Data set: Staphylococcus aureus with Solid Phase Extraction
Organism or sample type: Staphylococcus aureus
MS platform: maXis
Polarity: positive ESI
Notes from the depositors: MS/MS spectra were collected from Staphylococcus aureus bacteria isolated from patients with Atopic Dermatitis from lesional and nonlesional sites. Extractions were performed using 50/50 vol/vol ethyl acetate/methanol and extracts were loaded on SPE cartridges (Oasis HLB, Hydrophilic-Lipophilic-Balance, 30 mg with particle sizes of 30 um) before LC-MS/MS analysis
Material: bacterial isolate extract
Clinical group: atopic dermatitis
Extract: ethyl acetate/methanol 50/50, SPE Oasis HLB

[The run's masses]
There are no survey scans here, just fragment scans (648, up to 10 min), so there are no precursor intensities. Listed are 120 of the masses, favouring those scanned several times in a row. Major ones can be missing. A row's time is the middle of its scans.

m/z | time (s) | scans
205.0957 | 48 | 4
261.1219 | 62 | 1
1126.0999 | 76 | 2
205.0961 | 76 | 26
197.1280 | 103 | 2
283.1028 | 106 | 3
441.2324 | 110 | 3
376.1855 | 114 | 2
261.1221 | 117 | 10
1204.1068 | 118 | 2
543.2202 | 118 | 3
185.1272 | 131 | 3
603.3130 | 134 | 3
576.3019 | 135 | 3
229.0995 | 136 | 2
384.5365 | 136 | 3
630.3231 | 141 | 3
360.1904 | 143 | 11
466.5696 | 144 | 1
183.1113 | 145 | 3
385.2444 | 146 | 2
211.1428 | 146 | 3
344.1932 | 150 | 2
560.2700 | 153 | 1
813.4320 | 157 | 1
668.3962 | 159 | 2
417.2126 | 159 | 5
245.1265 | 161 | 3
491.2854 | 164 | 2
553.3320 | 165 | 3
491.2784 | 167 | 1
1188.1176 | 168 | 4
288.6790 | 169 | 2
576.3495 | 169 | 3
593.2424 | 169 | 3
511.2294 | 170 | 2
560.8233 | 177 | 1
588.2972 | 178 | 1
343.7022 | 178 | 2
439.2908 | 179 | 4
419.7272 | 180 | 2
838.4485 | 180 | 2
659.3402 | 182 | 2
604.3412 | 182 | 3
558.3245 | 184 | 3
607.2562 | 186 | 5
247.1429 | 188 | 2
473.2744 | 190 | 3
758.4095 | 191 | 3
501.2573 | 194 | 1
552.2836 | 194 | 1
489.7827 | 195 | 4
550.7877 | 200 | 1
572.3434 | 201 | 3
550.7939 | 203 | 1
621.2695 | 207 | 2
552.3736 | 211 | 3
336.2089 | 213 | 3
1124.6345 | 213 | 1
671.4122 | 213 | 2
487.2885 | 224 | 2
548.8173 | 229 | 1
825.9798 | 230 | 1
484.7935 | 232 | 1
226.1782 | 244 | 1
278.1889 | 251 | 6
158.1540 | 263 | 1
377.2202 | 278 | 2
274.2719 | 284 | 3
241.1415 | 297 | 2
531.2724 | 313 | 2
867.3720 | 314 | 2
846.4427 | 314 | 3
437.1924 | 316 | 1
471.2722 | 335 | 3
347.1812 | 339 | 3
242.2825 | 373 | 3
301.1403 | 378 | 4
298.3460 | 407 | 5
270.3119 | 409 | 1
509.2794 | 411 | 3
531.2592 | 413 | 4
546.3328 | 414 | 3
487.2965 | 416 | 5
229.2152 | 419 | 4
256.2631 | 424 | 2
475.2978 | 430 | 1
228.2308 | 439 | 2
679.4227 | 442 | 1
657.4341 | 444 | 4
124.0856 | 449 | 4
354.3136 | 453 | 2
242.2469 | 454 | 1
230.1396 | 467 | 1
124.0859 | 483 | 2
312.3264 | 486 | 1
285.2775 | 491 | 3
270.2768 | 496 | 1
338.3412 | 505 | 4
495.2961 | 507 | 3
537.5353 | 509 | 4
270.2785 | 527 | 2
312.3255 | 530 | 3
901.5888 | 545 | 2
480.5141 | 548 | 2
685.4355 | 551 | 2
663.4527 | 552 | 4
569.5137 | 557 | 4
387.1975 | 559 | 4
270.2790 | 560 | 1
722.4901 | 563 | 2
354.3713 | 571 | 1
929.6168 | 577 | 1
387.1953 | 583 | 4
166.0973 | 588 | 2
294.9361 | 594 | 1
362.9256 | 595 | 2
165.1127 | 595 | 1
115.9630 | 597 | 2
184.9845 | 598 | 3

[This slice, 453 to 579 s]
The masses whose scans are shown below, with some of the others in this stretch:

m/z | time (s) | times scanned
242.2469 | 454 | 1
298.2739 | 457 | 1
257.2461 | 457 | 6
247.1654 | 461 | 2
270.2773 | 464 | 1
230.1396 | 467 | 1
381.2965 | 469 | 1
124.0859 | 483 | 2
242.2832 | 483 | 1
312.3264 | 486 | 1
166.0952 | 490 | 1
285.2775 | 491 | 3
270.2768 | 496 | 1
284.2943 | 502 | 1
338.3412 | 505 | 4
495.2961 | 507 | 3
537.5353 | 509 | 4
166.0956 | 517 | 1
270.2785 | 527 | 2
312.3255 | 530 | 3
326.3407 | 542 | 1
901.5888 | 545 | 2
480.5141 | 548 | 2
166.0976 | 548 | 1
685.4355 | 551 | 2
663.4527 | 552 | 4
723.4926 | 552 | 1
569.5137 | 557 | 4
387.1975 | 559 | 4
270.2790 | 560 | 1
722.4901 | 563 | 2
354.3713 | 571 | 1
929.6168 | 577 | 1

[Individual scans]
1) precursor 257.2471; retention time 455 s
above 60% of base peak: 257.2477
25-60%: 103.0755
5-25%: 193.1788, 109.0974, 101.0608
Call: Ion C16H33O2+, likely [M+H]+ of C16H32O2; structure open. (p = 0.72). Class: Fatty Acyls.
Ranked candidates for C16H32O2 [M+H]+:
Tetradecyl acetate, CCCCCCCCCCCCCCOC(C)=O 8%
Methyl pentadecanoate, CCCCCCCCCCCCCCC(=O)OC 7%
undecan-2-yl pentanoate, CCCCCCCCCC(C)OC(=O)CCCC 5%
Palmitic acid, CCCCCCCCCCCCCCCC(=O)O 4%
CC(C)CCCCCCCCOC(=O)C(C)(C)C (in silico) 3%
other 73%
Peak assignments:
101.0608 C5H9O2+
103.0755 C5H11O2+
257.2477 C16H33O2+ precursor

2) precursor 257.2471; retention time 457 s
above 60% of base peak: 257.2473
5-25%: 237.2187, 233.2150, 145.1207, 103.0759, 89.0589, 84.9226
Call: Ion C16H33O2+, likely [M+H]+ of C16H32O2; structure open. (p = 0.76). Class: Fatty Acyls.
Ranked candidates for C16H32O2 [M+H]+:
Octyl octanoate, CCCCCCCCOC(=O)CCCCCCC 44%
6-methylheptyl octanoate, CCCCCCCC(=O)OCCCCCC(C)C 5%
other 51%
Peak assignments:
103.0759 C5H11O2+
145.1207 C8H17O2+
257.2473 C16H33O2+ precursor

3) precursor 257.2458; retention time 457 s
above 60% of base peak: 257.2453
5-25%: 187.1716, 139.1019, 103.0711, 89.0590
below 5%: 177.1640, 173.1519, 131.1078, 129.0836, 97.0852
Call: Ion C16H33O2+, likely [M+H]+ of C16H32O2; structure open.

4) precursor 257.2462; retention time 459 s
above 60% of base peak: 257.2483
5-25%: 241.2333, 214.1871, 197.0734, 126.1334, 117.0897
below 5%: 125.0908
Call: The ion is C16H33O2+. A better scan would help confirm this.

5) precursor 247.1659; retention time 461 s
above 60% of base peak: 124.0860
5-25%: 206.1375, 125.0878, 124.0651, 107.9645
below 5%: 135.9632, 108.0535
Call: The ion is C12H19N6+. A better scan would help confirm this. (p = 0.92).
Peak assignments:
108.0535 C5H6N3+
124.0860 C6H10N3+
206.1375 C10H16N5+ loss of C2H3N

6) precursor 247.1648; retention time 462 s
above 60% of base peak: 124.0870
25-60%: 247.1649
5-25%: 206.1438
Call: The ion is C12H19N6+. A better scan would help confirm this. (p = 0.92).
Peak assignments:
124.0870 C6H10N3+
247.1649 C12H19N6+ precursor

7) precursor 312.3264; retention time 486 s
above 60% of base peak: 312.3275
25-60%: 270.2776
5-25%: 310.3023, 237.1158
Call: Best ion formula, uncertain: C20H42NO+. (p = 0.79).
Peak assignments:
270.2776 C17H36NO+ loss of C3H6
312.3275 C20H42NO+ precursor

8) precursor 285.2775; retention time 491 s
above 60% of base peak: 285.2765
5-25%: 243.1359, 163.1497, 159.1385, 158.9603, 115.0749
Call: The ion is C18H37O2+. A better scan would help confirm this.

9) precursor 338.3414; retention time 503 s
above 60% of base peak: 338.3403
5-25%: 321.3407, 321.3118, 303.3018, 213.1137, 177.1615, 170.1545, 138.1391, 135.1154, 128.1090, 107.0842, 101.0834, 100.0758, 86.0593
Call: A weak lead: FA 22:1 amide, C22H43NO, [M+H]+. A better scan would help confirm this. (p = 0.53).
Peak assignments:
86.0593 C4H8NO+
100.0758 C5H10NO+
107.0842 C8H11+
135.1154 C10H15+
170.1545 C10H20NO+
177.1615 C13H21+
303.3018 C22H39+ loss of H2O + NH3
321.3118 C22H41O+ loss of NH3
338.3403 C22H44NO+ precursor

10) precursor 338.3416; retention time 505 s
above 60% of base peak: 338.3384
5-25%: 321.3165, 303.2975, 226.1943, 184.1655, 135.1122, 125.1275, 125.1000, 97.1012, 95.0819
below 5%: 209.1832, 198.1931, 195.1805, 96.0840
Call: The ion is C22H44NO+.

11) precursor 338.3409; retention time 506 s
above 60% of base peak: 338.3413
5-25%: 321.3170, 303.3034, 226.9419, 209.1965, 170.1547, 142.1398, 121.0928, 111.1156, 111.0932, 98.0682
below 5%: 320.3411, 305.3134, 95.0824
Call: Best ion formula, uncertain: C22H44NO+.

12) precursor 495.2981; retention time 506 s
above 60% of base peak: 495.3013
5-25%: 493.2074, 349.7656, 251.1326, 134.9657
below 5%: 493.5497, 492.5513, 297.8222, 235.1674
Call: The ion is C29H45NaO3P+. This ion alone may not settle the call.

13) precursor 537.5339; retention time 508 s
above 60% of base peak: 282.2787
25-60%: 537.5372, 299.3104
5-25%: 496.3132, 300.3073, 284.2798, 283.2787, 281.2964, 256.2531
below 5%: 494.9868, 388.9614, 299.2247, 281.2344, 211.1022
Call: Tentatively N-[2-(hexadecanoylamino)ethyl]hexadecanamide, CCCCCCCCCCCCCCCC(=O)NCCNC(=O)CCCCCCCCCCCCCCC or a related isomer (C34H68N2O2, [M+H]+). (p = 0.63). Class: Fatty Acyls. A better scan would help confirm this.
Peak assignments:
281.2964 C18H37N2+
282.2787 C18H36NO+
537.5372 C34H69N2O2+ precursor

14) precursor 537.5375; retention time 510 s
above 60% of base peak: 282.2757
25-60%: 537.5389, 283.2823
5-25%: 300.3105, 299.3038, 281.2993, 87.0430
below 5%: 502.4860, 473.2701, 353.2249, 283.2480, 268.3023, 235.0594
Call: Tentatively N-[2-(hexadecanoylamino)ethyl]hexadecanamide, CCCCCCCCCCCCCCCC(=O)NCCNC(=O)CCCCCCCCCCCCCCC or a related isomer (C34H68N2O2, [M+H]+). (p = 0.66). Class: Fatty Acyls.
Peak assignments:
87.0430 C4H7O2+
282.2757 C18H36NO+
299.3038 C18H39N2O+
537.5389 C34H69N2O2+ precursor

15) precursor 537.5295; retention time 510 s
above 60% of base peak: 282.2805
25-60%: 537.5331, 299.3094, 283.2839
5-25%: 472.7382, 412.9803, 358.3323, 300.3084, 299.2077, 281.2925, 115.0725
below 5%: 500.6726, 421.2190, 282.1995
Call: Ion C34H69N2O2+, likely [M+H]+ of C34H68N2O2; structure open. A better scan would help confirm this. (p = 0.92).
Ranked candidates for C34H68N2O2 [M+H]+:
N-[2-(hexadecanoylamino)ethyl]hexadecanamide, CCCCCCCCCCCCCCCC(=O)NCCNC(=O)CCCCCCCCCCCCCCC 45%
other 55%
Peak assignments:
281.2925 C18H37N2+
282.2805 C18H36NO+
537.5331 C34H69N2O2+ precursor

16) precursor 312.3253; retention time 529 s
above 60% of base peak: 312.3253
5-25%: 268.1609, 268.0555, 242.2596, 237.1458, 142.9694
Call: Best ion formula, uncertain: C20H42NO+. A better scan would help confirm this.

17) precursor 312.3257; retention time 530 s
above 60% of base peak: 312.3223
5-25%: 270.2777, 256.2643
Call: Best ion formula, uncertain: C20H42NO+. A better scan would help confirm this. (p = 0.87).
Ranked candidates for C20H41NO [M+H]+:
N-propylheptadecanamide, CCCCCCCCCCCCCCCCC(=O)NCCC 7%
N-propan-2-ylheptadecanamide, CCCCCCCCCCCCCCCCC(=O)NC(C)C 3%
other 90%
Peak assignments:
256.2643 C16H34NO+ loss of C4H8
270.2777 C17H36NO+ loss of C3H6
312.3223 C20H42NO+ precursor

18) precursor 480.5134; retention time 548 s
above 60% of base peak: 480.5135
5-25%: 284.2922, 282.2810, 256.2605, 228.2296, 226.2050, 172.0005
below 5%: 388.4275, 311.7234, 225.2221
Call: Best ion formula, uncertain: C32H66NO+. (p = 0.68).
Ranked candidates for C32H65NO [M+H]+:
N-hexadecylhexadecanamide, CCCCCCCCCCCCCCCCNC(=O)CCCCCCCCCCCCCCC 27%
N-octadecyltetradecanamide, CCCCCCCCCCCCCCCCCCNC(=O)CCCCCCCCCCCCC 11%
other 62%
Peak assignments:
225.2221 C15H29O+
228.2296 C14H30NO+
256.2605 C16H34NO+
282.2810 C18H36NO+
284.2922 C18H38NO+
480.5135 C32H66NO+ precursor

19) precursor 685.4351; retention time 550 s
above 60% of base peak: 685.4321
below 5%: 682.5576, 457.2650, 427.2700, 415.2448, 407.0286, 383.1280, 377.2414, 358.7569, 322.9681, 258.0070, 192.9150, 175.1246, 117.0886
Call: The ion is C42H63NaO4P+. This ion alone may not settle the call.

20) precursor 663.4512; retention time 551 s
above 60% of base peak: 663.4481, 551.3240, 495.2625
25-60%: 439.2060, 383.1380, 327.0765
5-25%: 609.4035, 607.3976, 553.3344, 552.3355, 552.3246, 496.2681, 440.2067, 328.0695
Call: [M+H]+ of C42H63O4P. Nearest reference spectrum Tris(2,4-di-tert-butylphenyl)phosphate, CC(C)(C)c1ccc(OP(=O)(Oc2ccc(C(C)(C)C)cc2C(C)(C)C)Oc2ccc(C(C)(C)C)cc2C(C)(C)C)c(C(C)(C)C)c1; the fit is partial, so an isomer is as likely. Class: Organic acids and derivatives > Organic phosphoric acids and derivatives.
Peak assignments:
383.1380 C22H24O4P+
439.2060 C26H32O4P+
495.2625 C30H40O4P+
609.4035 C38H58O4P+ loss of C4H6
663.4481 C42H64O4P+ precursor

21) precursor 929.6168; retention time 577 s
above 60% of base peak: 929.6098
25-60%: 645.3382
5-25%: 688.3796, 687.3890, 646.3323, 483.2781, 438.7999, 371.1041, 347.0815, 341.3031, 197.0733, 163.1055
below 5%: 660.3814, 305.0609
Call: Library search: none. No confident formula. Fragments with one fitting formula: 163.1055 C6H15N2O3+.

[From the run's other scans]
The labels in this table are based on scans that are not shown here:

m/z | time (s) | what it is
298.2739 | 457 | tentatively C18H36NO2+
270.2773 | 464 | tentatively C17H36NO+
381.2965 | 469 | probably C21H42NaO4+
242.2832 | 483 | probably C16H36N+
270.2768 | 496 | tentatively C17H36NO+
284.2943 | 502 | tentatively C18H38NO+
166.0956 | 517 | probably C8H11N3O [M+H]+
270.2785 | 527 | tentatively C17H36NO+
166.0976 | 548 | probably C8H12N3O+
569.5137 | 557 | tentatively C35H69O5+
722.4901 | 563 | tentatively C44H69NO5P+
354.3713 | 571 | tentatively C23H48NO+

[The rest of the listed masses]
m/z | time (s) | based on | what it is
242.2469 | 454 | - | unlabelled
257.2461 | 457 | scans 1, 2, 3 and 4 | probably C16H32O2 [M+H]+
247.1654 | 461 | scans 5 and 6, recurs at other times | probably C12H19N6+ (perhaps background, or a peak's tail)
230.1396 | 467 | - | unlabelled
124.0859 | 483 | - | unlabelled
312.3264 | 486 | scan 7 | tentatively C20H42NO+
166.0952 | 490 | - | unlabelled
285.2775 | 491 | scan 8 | probably C18H37O2+
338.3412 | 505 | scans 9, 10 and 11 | tentatively FA 22:1 amide, C22H43NO [M+H]+, usually a lab contaminant
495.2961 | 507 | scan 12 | probably C29H45NaO3P+
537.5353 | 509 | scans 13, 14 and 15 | tentatively N-[2-(hexadecanoylamino)ethyl]hexadecanamide or an isomer, C34H68N2O2 [M+H]+, usually a lab contaminant
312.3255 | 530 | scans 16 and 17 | tentatively C20H42NO+
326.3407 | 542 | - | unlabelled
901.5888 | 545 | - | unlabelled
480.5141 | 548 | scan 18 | tentatively C32H66NO+
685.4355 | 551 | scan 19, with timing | probably [M+Na]+ of the molecule that gives 663.4527 (tentatively Tris(2,4-di-tert-butylphenyl)phosphate or an isomer), usually a lab contaminant
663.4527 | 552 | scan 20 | tentatively Tris(2,4-di-tert-butylphenyl)phosphate or an isomer, C42H63O4P [M+H]+, usually a lab contaminant
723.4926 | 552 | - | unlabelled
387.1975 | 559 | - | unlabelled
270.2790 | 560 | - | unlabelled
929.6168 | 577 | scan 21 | unlabelled

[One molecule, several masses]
- At 552 s, 2 masses probably come from one molecule, tentatively Tris(2,4-di-tert-butylphenyl)phosphate or an isomer (C42H63O4P), usually a lab contaminant: 663.4527 [M+H]+ and 685.4355 [M+Na]+.